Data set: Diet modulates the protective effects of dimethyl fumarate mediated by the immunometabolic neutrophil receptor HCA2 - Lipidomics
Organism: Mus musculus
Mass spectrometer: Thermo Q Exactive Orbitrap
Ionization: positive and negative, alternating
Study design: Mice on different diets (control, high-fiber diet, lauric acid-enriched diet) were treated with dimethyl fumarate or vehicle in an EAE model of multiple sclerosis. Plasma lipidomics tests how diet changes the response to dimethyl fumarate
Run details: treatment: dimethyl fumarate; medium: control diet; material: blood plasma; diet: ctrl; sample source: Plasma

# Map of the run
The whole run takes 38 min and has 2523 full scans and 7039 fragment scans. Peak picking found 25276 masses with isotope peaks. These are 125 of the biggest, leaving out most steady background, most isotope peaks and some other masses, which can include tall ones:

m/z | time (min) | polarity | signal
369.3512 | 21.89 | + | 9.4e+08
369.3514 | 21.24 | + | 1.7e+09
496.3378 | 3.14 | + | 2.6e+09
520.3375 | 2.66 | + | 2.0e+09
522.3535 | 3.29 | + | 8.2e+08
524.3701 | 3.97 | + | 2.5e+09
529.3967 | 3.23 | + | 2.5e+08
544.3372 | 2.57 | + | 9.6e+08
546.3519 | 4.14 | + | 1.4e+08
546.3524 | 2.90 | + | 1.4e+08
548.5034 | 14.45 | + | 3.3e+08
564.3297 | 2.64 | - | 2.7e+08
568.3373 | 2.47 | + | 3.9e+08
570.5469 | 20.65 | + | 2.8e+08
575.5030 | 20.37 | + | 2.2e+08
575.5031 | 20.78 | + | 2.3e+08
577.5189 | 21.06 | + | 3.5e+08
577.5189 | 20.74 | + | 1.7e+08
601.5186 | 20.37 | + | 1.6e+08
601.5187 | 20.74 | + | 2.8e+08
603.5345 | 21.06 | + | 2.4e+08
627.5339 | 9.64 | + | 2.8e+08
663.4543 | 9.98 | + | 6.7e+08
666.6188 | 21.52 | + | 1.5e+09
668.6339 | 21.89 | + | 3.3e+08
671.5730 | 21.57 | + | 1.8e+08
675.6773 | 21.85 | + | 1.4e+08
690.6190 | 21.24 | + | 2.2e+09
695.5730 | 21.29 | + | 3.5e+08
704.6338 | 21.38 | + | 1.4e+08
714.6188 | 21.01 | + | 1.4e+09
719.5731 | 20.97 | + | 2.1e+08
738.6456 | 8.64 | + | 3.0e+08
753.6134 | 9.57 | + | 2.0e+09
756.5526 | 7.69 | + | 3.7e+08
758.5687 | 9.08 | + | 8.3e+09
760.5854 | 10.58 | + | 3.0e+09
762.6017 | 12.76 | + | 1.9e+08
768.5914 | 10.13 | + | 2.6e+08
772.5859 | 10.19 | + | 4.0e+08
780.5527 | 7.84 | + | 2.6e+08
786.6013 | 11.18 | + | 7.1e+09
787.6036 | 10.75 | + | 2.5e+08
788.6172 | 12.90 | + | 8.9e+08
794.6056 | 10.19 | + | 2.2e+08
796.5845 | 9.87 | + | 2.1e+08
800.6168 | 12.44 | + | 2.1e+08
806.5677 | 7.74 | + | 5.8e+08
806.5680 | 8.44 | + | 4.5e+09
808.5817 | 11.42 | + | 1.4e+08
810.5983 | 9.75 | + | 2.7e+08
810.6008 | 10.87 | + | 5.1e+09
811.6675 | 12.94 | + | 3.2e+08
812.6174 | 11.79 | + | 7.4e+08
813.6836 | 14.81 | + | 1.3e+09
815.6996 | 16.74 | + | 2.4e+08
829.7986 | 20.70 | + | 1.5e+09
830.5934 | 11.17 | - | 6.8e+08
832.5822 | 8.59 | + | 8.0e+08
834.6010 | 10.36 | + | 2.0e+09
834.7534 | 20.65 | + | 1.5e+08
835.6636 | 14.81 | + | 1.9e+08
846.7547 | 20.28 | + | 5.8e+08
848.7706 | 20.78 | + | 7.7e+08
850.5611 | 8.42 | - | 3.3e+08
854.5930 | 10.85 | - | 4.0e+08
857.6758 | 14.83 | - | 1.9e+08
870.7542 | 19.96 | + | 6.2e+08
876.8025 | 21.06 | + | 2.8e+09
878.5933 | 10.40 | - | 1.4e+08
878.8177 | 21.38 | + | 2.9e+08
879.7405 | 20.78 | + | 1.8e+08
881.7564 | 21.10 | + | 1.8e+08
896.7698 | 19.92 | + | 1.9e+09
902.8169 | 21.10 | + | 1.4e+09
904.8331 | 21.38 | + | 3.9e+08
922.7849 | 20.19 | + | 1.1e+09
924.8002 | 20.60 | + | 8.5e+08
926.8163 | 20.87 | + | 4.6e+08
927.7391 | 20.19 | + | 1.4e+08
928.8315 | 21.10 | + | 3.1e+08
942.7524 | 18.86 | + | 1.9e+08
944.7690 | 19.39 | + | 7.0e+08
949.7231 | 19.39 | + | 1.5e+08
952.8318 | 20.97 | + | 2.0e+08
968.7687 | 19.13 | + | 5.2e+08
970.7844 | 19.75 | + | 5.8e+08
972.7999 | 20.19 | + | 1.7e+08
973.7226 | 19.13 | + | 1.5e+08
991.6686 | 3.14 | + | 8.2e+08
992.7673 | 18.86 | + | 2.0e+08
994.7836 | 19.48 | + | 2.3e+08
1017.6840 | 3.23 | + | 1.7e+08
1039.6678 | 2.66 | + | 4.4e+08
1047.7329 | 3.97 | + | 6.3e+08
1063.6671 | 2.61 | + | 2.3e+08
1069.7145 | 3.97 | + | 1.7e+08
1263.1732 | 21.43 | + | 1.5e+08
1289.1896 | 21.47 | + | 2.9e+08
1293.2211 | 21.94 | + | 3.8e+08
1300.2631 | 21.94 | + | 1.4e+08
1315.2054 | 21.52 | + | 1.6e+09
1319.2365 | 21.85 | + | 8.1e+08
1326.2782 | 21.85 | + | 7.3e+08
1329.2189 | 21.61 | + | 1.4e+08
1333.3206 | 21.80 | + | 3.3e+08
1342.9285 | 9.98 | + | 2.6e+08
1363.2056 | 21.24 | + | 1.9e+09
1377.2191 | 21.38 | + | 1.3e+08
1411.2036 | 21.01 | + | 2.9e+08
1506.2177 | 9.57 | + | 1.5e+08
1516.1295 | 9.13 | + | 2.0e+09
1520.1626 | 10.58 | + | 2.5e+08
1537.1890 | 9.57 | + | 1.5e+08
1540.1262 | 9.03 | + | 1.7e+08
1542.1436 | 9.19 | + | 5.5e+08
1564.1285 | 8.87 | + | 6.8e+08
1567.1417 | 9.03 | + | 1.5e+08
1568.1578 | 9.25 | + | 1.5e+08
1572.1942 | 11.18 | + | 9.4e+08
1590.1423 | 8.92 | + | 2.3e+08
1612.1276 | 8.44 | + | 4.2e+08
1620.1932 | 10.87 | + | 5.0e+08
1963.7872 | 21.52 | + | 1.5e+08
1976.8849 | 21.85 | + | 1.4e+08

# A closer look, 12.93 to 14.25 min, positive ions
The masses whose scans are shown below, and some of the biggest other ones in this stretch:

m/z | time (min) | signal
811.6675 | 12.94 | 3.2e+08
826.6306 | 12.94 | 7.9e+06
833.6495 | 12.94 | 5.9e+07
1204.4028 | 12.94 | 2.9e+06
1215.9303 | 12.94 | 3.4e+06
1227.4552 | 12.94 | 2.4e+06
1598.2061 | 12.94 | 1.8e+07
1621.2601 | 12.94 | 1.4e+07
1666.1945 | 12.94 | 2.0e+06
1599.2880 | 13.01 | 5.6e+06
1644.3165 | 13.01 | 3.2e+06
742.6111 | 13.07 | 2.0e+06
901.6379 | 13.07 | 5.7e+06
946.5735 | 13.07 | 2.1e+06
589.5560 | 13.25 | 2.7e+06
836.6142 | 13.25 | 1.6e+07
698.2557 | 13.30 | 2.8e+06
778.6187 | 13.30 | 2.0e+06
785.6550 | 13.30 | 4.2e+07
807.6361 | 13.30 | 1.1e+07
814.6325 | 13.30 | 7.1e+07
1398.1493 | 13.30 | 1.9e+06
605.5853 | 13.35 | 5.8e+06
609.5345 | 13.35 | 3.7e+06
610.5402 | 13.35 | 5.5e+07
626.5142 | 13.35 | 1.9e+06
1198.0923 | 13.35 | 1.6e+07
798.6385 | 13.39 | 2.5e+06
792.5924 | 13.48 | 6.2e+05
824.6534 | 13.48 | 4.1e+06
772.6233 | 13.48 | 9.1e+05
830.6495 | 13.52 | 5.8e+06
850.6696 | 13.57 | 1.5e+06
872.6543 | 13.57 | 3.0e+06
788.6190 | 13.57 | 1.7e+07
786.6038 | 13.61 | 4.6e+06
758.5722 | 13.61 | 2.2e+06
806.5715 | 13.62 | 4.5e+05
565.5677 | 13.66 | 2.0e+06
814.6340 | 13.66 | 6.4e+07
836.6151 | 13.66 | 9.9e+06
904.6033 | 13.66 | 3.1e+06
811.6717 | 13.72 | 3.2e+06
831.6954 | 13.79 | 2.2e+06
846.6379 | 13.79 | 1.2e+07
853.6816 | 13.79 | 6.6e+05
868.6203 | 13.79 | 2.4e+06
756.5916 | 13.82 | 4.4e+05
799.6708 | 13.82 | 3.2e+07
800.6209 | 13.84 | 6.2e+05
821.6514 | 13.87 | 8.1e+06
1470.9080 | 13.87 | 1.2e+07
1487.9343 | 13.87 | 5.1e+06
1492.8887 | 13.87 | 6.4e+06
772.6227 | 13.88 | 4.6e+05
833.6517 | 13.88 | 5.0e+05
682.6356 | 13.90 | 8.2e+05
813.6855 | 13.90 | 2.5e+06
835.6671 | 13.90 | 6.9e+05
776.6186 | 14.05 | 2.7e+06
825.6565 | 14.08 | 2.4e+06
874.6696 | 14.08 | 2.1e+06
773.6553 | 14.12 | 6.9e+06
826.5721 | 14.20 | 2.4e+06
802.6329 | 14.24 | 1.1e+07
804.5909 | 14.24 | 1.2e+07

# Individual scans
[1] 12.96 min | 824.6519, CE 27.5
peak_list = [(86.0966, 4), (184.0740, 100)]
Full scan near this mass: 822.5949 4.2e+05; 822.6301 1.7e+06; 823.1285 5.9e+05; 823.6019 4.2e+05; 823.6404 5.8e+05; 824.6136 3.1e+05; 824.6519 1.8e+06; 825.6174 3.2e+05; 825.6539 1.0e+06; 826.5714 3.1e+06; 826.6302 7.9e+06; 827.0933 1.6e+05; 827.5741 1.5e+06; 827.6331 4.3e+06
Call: [M+H]+ of PC O-40:4, C48H90NO7P (rule-based lipid annotation). Sum composition; the individual chains are not resolved.
Fragment ions: m/z 184.0740 C5H15NO4P+; m/z 86.0966 C5H12N+

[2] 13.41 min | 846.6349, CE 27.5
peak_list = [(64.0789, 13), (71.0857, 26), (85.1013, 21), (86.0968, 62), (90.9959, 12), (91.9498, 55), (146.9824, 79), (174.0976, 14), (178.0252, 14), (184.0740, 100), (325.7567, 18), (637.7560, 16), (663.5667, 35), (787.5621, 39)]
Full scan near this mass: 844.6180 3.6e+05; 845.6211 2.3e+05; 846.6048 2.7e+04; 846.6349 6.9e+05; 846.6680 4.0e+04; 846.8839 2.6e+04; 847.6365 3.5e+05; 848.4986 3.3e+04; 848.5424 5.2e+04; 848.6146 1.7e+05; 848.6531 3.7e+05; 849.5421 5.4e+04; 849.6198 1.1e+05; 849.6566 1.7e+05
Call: Ion formula probably C48H90NNaO7P+.
Fragment ions: m/z 787.5621 C45H81NaO7P+ (loss of C3H9N); m/z 178.0252 C3H10NNaO4P+; m/z 146.9824 C2H5NaO4P+; m/z 86.0968 C5H12N+; m/z 85.1013 C6H13+; m/z 71.0857 C5H11+

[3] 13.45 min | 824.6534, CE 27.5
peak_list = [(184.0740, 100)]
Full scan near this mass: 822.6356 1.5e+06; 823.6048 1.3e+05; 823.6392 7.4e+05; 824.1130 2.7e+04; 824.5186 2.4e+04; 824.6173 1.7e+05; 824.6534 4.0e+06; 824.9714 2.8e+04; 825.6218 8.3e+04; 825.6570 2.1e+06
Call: C48H91NO7P+; most likely C48H90NO7P as [M+H]+. No structure assigned.
Fragment ions: m/z 184.0740 C5H15NO4P+

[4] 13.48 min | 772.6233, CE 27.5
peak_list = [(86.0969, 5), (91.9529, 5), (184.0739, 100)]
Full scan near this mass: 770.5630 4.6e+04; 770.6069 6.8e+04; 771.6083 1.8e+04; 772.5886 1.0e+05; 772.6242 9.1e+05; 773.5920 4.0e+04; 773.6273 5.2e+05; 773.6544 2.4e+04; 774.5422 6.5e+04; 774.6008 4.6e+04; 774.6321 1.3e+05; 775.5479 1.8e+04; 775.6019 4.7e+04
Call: Level 3: PC O-36:2 | C44H86NO7P | [M+H]+. Only the total of carbons and double bonds is known.
Fragment ions: m/z 184.0739 C5H15NO4P+; m/z 86.0969 C5H12N+

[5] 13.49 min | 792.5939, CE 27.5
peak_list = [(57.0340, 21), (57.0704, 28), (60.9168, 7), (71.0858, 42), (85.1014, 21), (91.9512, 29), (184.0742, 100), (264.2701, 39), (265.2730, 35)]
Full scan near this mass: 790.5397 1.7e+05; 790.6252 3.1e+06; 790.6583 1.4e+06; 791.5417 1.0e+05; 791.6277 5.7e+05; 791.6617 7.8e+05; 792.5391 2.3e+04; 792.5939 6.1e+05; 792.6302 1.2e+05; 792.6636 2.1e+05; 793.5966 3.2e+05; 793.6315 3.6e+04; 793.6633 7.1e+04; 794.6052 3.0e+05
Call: ether phosphatidylcholine; PC O-38:6; C46H82NO7P; [M+H]+. Only the total of carbons and double bonds is known.
Fragment ions: m/z 264.2701 C18H34N+; m/z 184.0742 C5H15NO4P+; m/z 85.1014 C6H13+; m/z 71.0858 C5H11+; m/z 57.0704 C4H9+; m/z 57.0340 C3H5O+

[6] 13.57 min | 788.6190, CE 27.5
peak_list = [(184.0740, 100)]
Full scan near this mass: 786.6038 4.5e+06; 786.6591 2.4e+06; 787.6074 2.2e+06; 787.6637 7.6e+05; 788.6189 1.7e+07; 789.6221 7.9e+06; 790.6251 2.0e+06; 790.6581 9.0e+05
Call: C44H87NO8P+; most likely C44H86NO8P as [M+H]+. No structure assigned.
Fragment ions: m/z 184.0740 C5H15NO4P+

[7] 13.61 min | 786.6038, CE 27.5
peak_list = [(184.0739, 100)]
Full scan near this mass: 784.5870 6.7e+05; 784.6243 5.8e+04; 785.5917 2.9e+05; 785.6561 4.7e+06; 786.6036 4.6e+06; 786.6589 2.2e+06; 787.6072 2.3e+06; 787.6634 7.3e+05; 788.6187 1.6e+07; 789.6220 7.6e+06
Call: Ion formula C44H85NO8P+; adduct and structure open. Likely class: Glycerophospholipids.
Fragment ions: m/z 184.0739 C5H15NO4P+

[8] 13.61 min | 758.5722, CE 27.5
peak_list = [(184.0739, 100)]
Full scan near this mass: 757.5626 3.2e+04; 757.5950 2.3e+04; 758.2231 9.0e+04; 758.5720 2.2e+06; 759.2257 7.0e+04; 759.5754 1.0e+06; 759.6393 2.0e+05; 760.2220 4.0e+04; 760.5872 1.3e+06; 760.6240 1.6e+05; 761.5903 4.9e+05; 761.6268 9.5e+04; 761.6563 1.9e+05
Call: phosphatidylcholine; PC 34:2; C42H80NO8P; [M+H]+. Only the total of carbons and double bonds is known.
Fragment ions: m/z 184.0739 C5H15NO4P+

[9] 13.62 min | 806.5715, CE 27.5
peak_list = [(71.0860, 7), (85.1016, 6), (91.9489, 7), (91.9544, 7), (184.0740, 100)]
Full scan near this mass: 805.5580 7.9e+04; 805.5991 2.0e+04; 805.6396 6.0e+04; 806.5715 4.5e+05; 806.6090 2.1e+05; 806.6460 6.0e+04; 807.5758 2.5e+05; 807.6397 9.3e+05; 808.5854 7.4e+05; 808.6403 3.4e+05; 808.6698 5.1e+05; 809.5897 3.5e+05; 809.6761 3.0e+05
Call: PC 38:6, C46H80NO8P, [M+H]+; phosphatidylcholine by its class-specific fragments. Only the total of carbons and double bonds is known.
Fragment ions: m/z 184.0740 C5H15NO4P+; m/z 85.1016 C6H13+; m/z 71.0860 C5H11+

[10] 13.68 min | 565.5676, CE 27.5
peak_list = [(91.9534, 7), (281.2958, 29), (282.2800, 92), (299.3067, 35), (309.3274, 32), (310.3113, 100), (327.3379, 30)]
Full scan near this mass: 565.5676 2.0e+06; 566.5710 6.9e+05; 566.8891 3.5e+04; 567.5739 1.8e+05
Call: [M+H]+ of C36H72N2O2; probably N-[2-(hexadecanoylamino)ethyl]octadecanamide, CCCCCCCCCCCCCCCCCC(=O)NCCNC(=O)CCCCCCCCCCCCCCC or a near isomer.
Fragment ions: m/z 327.3379 C20H43N2O+; m/z 310.3113 C20H40NO+; m/z 309.3274 C20H41N2+; m/z 299.3067 C18H39N2O+; m/z 282.2800 C18H36NO+; m/z 281.2958 C18H37N2+

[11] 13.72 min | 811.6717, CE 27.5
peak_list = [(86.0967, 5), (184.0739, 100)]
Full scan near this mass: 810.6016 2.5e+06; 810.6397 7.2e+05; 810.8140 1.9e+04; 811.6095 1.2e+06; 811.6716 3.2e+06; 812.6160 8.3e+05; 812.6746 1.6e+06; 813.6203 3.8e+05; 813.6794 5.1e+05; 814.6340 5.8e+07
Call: [M+H]+ of SM 42:3;O2, C47H91N2O6P.
Fragment ions: m/z 184.0739 C5H15NO4P+; m/z 86.0967 C5H12N+

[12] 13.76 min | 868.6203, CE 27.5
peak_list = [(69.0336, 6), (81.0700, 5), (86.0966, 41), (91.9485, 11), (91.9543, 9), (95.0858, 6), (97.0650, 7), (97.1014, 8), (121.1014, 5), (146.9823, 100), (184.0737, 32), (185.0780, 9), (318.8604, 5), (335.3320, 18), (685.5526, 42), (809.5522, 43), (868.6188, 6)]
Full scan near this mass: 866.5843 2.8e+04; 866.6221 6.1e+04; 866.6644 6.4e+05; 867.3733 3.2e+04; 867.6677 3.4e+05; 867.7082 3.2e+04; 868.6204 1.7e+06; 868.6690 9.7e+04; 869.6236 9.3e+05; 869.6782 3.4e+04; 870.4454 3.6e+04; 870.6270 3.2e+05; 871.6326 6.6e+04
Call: [M+Na]+ of PC O-42:7, C50H88NO7P. Another ion of the same compound would help confirm this.
Fragment ions: m/z 868.6188 C50H88NNaO7P+ (precursor); m/z 809.5522 C47H79NaO7P+ (loss of C3H9N); m/z 335.3320 C23H43O+; m/z 146.9823 C2H5NaO4P+; m/z 121.1014 C9H13+; m/z 97.1014 C7H13+; m/z 97.0650 C6H9O+; m/z 95.0858 C7H11+; m/z 86.0966 C5H12N+; m/z 81.0700 C6H9+; m/z 69.0336 C4H5O+

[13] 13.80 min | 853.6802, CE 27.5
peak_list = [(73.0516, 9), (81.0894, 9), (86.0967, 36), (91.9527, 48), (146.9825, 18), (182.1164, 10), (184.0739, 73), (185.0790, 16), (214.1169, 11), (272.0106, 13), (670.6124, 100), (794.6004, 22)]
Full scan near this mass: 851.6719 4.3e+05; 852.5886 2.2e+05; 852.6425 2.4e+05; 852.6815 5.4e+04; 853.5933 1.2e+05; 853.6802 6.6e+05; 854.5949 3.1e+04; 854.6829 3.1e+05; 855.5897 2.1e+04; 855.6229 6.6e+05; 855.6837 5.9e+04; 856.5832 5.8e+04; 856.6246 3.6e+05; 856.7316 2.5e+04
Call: Ion formula probably C47H95N2NaO7P+. Another ion of the same compound would help confirm this.
Fragment ions: m/z 182.1164 C8H17NNaO2+; m/z 146.9825 C2H5NaO4P+; m/z 86.0967 C5H12N+

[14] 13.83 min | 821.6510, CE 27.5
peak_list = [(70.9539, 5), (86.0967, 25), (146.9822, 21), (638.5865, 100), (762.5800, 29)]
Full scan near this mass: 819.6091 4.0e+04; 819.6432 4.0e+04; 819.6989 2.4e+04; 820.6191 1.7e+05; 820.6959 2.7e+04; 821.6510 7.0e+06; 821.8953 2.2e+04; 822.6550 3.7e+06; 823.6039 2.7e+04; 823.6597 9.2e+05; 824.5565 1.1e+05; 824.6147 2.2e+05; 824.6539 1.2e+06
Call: C46H91N2NaO6P+; most likely C46H91N2O6P as [M+Na]+. No structure assigned. Likely class: Sphingolipids.
Fragment ions: m/z 762.5800 C43H82NNaO6P+ (loss of C3H9N); m/z 146.9822 C2H5NaO4P+; m/z 86.0967 C5H12N+

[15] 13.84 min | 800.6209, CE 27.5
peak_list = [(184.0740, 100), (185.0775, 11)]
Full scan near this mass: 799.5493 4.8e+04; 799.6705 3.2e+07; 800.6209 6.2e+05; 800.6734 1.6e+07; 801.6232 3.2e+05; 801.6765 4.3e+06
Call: C45H87NO8P+; most likely C45H86NO8P as [M+H]+. No structure assigned. Likely class: Glycerophospholipids.
Fragment ions: m/z 184.0740 C5H15NO4P+

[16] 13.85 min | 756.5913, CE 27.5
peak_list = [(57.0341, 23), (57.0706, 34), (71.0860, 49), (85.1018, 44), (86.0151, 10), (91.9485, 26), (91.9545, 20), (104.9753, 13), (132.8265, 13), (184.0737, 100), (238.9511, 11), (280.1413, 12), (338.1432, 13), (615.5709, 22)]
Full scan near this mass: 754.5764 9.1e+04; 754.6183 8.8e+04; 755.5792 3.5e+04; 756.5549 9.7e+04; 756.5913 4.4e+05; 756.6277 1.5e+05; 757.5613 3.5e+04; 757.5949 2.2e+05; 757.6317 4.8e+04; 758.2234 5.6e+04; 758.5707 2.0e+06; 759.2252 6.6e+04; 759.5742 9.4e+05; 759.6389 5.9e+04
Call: Ion formula C43H83NO7P+; adduct and structure open.
Fragment ions: m/z 615.5709 C41H75O3+; m/z 184.0737 C5H15NO4P+; m/z 85.1018 C6H13+; m/z 71.0860 C5H11+; m/z 57.0706 C4H9+; m/z 57.0341 C3H5O+

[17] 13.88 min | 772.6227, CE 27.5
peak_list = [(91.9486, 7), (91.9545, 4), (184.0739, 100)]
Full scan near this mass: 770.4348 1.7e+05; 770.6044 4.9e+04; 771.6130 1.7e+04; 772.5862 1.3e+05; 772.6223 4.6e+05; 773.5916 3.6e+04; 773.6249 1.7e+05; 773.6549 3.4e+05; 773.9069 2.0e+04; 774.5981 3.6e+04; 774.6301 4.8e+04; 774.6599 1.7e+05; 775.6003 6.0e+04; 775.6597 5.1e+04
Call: ether phosphatidylcholine; PC O-36:2; C44H86NO7P; [M+H]+.
Fragment ions: m/z 184.0739 C5H15NO4P+

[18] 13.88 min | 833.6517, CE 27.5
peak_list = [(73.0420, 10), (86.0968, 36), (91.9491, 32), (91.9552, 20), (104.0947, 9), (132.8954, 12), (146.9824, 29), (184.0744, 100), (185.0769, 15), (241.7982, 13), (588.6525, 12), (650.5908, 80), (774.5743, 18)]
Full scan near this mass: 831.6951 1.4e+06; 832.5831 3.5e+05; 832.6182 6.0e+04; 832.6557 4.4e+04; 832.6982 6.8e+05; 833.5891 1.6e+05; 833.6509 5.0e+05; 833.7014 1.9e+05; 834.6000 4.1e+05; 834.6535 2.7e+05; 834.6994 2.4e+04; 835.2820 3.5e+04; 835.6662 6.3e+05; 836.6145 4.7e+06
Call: Ion formula probably C47H91N2NaO6P+.
Fragment ions: m/z 146.9824 C2H5NaO4P+; m/z 86.0968 C5H12N+

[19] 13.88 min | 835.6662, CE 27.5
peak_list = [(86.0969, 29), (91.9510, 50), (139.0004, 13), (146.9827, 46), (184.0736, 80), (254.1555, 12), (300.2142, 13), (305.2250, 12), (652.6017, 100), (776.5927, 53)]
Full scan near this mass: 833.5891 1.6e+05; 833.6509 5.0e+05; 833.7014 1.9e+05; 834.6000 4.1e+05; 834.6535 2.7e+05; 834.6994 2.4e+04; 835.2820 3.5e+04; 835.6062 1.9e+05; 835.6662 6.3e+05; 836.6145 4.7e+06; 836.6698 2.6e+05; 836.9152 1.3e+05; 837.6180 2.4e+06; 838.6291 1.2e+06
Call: C47H93N2NaO6P+; most likely C47H93N2O6P as [M+Na]+. No structure assigned.
Fragment ions: m/z 776.5927 C44H84NNaO6P+ (loss of C3H9N); m/z 254.1555 C17H20NO+; m/z 146.9827 C2H5NaO4P+; m/z 86.0969 C5H12N+

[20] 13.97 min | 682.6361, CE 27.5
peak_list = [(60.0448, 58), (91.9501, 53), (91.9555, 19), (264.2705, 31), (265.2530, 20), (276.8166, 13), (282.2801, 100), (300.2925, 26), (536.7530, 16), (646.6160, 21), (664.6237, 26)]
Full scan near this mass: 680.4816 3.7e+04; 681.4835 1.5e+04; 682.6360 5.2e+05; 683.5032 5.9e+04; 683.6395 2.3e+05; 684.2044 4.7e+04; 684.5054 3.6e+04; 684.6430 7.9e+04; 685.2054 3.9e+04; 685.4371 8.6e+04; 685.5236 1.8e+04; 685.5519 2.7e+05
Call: C42H84NO5+; most likely C42H83NO5 as [M+H]+. No structure assigned. Likely class: Sphingolipids.
Fragment ions: m/z 664.6237 C42H82NO4+ (loss of H2O); m/z 646.6160 C42H80NO3+ (loss of 2 H2O); m/z 300.2925 C18H38NO2+; m/z 282.2801 C18H36NO+; m/z 265.2530 C18H33O+; m/z 264.2705 C18H34N+; m/z 60.0448 C2H6NO+

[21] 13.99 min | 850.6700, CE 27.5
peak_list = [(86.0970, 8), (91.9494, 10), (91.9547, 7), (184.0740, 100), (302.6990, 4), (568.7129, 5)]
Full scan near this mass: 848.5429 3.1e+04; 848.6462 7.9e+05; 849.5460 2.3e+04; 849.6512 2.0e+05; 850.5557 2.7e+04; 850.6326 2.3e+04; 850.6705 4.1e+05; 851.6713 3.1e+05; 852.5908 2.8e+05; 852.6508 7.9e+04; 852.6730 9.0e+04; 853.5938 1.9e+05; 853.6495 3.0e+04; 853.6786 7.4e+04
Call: Lipid: PC O-42:5 (C50H92NO7P, [M+H]+). Only the total of carbons and double bonds is known.
Fragment ions: m/z 184.0740 C5H15NO4P+; m/z 86.0970 C5H12N+

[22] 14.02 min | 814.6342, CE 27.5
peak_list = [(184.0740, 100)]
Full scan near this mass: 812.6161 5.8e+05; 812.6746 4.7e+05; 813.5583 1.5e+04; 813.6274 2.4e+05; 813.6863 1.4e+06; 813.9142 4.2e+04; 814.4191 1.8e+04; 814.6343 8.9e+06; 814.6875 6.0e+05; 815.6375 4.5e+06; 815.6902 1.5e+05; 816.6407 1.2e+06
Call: C46H89NO8P+; most likely C46H88NO8P as [M+H]+. No structure assigned.
Fragment ions: m/z 184.0740 C5H15NO4P+

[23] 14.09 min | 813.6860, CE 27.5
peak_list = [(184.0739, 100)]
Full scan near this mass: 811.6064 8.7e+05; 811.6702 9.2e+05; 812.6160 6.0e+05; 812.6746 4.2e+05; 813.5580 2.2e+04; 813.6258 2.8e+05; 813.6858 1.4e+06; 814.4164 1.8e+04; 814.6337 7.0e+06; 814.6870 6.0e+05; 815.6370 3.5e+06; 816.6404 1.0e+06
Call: This mass peaks at the same time as that of scan 19, and together they fit one molecule, C47H93N2O6P, as [M+Na]+ there and [M+H]+ here. sphingomyelin; SM 42:2;O2; C47H93N2O6P; [M+H]+.
Fragment ions: m/z 184.0739 C5H15NO4P+

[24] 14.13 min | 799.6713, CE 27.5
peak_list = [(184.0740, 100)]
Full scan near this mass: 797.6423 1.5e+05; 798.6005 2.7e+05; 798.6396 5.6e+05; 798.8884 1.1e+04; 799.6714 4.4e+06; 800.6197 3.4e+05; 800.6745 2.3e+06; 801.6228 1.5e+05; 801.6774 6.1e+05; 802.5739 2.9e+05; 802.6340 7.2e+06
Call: This mass peaks at the same time as that of scan 14, and together they fit one molecule, C46H91N2O6P, as [M+Na]+ there and [M+H]+ here. sphingomyelin; SM 41:2;O2; C46H91N2O6P; [M+H]+. Sum composition; the individual chains are not resolved.
Fragment ions: m/z 184.0740 C5H15NO4P+

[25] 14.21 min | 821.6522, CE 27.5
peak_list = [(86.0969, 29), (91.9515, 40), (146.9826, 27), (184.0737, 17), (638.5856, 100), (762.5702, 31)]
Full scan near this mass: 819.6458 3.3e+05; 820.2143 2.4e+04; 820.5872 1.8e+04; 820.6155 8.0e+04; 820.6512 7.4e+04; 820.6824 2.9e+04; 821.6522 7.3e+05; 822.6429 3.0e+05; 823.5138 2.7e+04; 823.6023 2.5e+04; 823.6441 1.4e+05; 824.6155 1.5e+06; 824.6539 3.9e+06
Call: Elutes with scan 24, and the two masses fit one molecule, C46H91N2O6P, as [M+H]+ there and [M+Na]+ here. [M+Na]+ of SM 41:2;O2, C46H91N2O6P.
Fragment ions: m/z 146.9826 C2H5NaO4P+; m/z 86.0969 C5H12N+

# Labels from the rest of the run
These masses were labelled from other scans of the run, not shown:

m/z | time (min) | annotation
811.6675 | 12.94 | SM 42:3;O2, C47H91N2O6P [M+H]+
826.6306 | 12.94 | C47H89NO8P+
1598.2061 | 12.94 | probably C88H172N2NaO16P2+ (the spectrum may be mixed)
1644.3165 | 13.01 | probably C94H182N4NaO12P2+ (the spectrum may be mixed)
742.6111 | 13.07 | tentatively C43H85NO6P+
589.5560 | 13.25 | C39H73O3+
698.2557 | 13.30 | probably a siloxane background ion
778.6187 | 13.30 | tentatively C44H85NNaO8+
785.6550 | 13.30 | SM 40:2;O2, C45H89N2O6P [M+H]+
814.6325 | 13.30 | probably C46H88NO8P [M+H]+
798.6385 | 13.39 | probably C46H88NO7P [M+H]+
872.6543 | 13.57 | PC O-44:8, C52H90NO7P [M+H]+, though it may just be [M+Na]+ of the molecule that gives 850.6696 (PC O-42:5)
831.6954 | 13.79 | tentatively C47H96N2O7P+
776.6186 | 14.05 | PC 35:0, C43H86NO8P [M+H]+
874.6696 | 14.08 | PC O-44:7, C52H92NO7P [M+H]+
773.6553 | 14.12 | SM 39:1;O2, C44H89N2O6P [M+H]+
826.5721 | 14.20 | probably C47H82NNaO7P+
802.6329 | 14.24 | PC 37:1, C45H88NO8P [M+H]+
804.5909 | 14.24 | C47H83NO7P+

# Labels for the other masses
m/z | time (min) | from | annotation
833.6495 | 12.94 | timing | probably [M+Na]+ of the molecule that gives 811.6675 (SM 42:3;O2)
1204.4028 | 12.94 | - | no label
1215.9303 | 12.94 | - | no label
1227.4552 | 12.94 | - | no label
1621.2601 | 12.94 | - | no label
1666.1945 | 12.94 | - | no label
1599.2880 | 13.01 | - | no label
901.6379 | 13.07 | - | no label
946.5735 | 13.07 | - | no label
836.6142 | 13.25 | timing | probably [M+Na]+ of the molecule that gives 814.6325 (C46H88NO8P)
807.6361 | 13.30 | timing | probably [M+Na]+ of the molecule that gives 785.6550 (SM 40:2;O2)
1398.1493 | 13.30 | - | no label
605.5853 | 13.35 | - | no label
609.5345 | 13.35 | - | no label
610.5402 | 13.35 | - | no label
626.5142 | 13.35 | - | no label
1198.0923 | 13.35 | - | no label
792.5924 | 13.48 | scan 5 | PC O-38:6, C46H82NO7P [M+H]+
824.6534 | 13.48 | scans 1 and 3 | PC O-40:4, C48H90NO7P [M+H]+
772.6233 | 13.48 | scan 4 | PC O-36:2, C44H86NO7P [M+H]+
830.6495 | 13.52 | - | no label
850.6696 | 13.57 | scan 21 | PC O-42:5, C50H92NO7P [M+H]+
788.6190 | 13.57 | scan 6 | probably C44H86NO8P [M+H]+
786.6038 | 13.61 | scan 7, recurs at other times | C44H85NO8P+ (perhaps background, or a peak's tail)
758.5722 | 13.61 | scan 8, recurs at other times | PC 34:2, C42H80NO8P [M+H]+ (perhaps background, or a peak's tail)
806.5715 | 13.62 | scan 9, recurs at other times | PC 38:6, C46H80NO8P [M+H]+ (perhaps background, or a peak's tail)
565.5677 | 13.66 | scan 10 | likely N-[2-(hexadecanoylamino)ethyl]octadecanamide or an isomer, C36H72N2O2 [M+H]+, usually a lab contaminant
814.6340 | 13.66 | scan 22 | probably C46H88NO8P [M+H]+
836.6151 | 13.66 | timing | probably [M+Na]+ of the molecule that gives 814.6340 (C46H88NO8P)
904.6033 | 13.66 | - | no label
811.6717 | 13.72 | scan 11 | SM 42:3;O2, C47H91N2O6P [M+H]+
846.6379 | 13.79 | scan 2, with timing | tentatively C48H90NNaO7P+, though it may just be [M+H]+ of the molecule that gives 868.6203 (likely PC O-42:7)
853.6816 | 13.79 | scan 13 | tentatively C47H95N2NaO7P+
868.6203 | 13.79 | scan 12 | likely PC O-42:7, C50H88NO7P [M+Na]+
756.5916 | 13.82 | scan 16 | C43H83NO7P+
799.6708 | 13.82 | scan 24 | SM 41:2;O2, C46H91N2O6P [M+H]+
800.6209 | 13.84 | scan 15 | probably C45H86NO8P [M+H]+
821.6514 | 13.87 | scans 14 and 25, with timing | probably [M+Na]+ of the molecule that gives 799.6708 (SM 41:2;O2)
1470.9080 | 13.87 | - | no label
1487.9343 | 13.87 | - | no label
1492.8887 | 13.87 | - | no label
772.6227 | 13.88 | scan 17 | PC O-36:2, C44H86NO7P [M+H]+
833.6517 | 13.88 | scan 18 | tentatively C47H91N2NaO6P+
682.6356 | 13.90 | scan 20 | probably C42H83NO5 [M+H]+
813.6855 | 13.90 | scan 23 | SM 42:2;O2, C47H93N2O6P [M+H]+
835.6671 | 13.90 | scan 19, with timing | probably [M+Na]+ of the molecule that gives 813.6855 (SM 42:2;O2)
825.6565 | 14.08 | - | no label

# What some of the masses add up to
- At 12.94 min, 2 masses probably come from one molecule, SM 42:3;O2 (C47H91N2O6P): 811.6675 [M+H]+ and 833.6495 [M+Na]+.
- At 13.30 min, 2 masses probably come from one molecule, SM 40:2;O2 (C45H89N2O6P): 785.6550 [M+H]+ and 807.6361 [M+Na]+.
- At 13.30 min, 2 masses probably come from one molecule, C46H88NO8P: 814.6325 [M+H]+ and 836.6142 [M+Na]+.
- At 13.66 min, 2 masses probably come from one molecule, C46H88NO8P: 814.6340 [M+H]+ and 836.6151 [M+Na]+.
- At 13.82 min, 2 masses probably come from one molecule, SM 41:2;O2 (C46H91N2O6P): 799.6708 [M+H]+ and 821.6514 [M+Na]+.
- At 13.90 min, 2 masses probably come from one molecule, SM 42:2;O2 (C47H93N2O6P): 813.6855 [M+H]+ and 835.6671 [M+Na]+.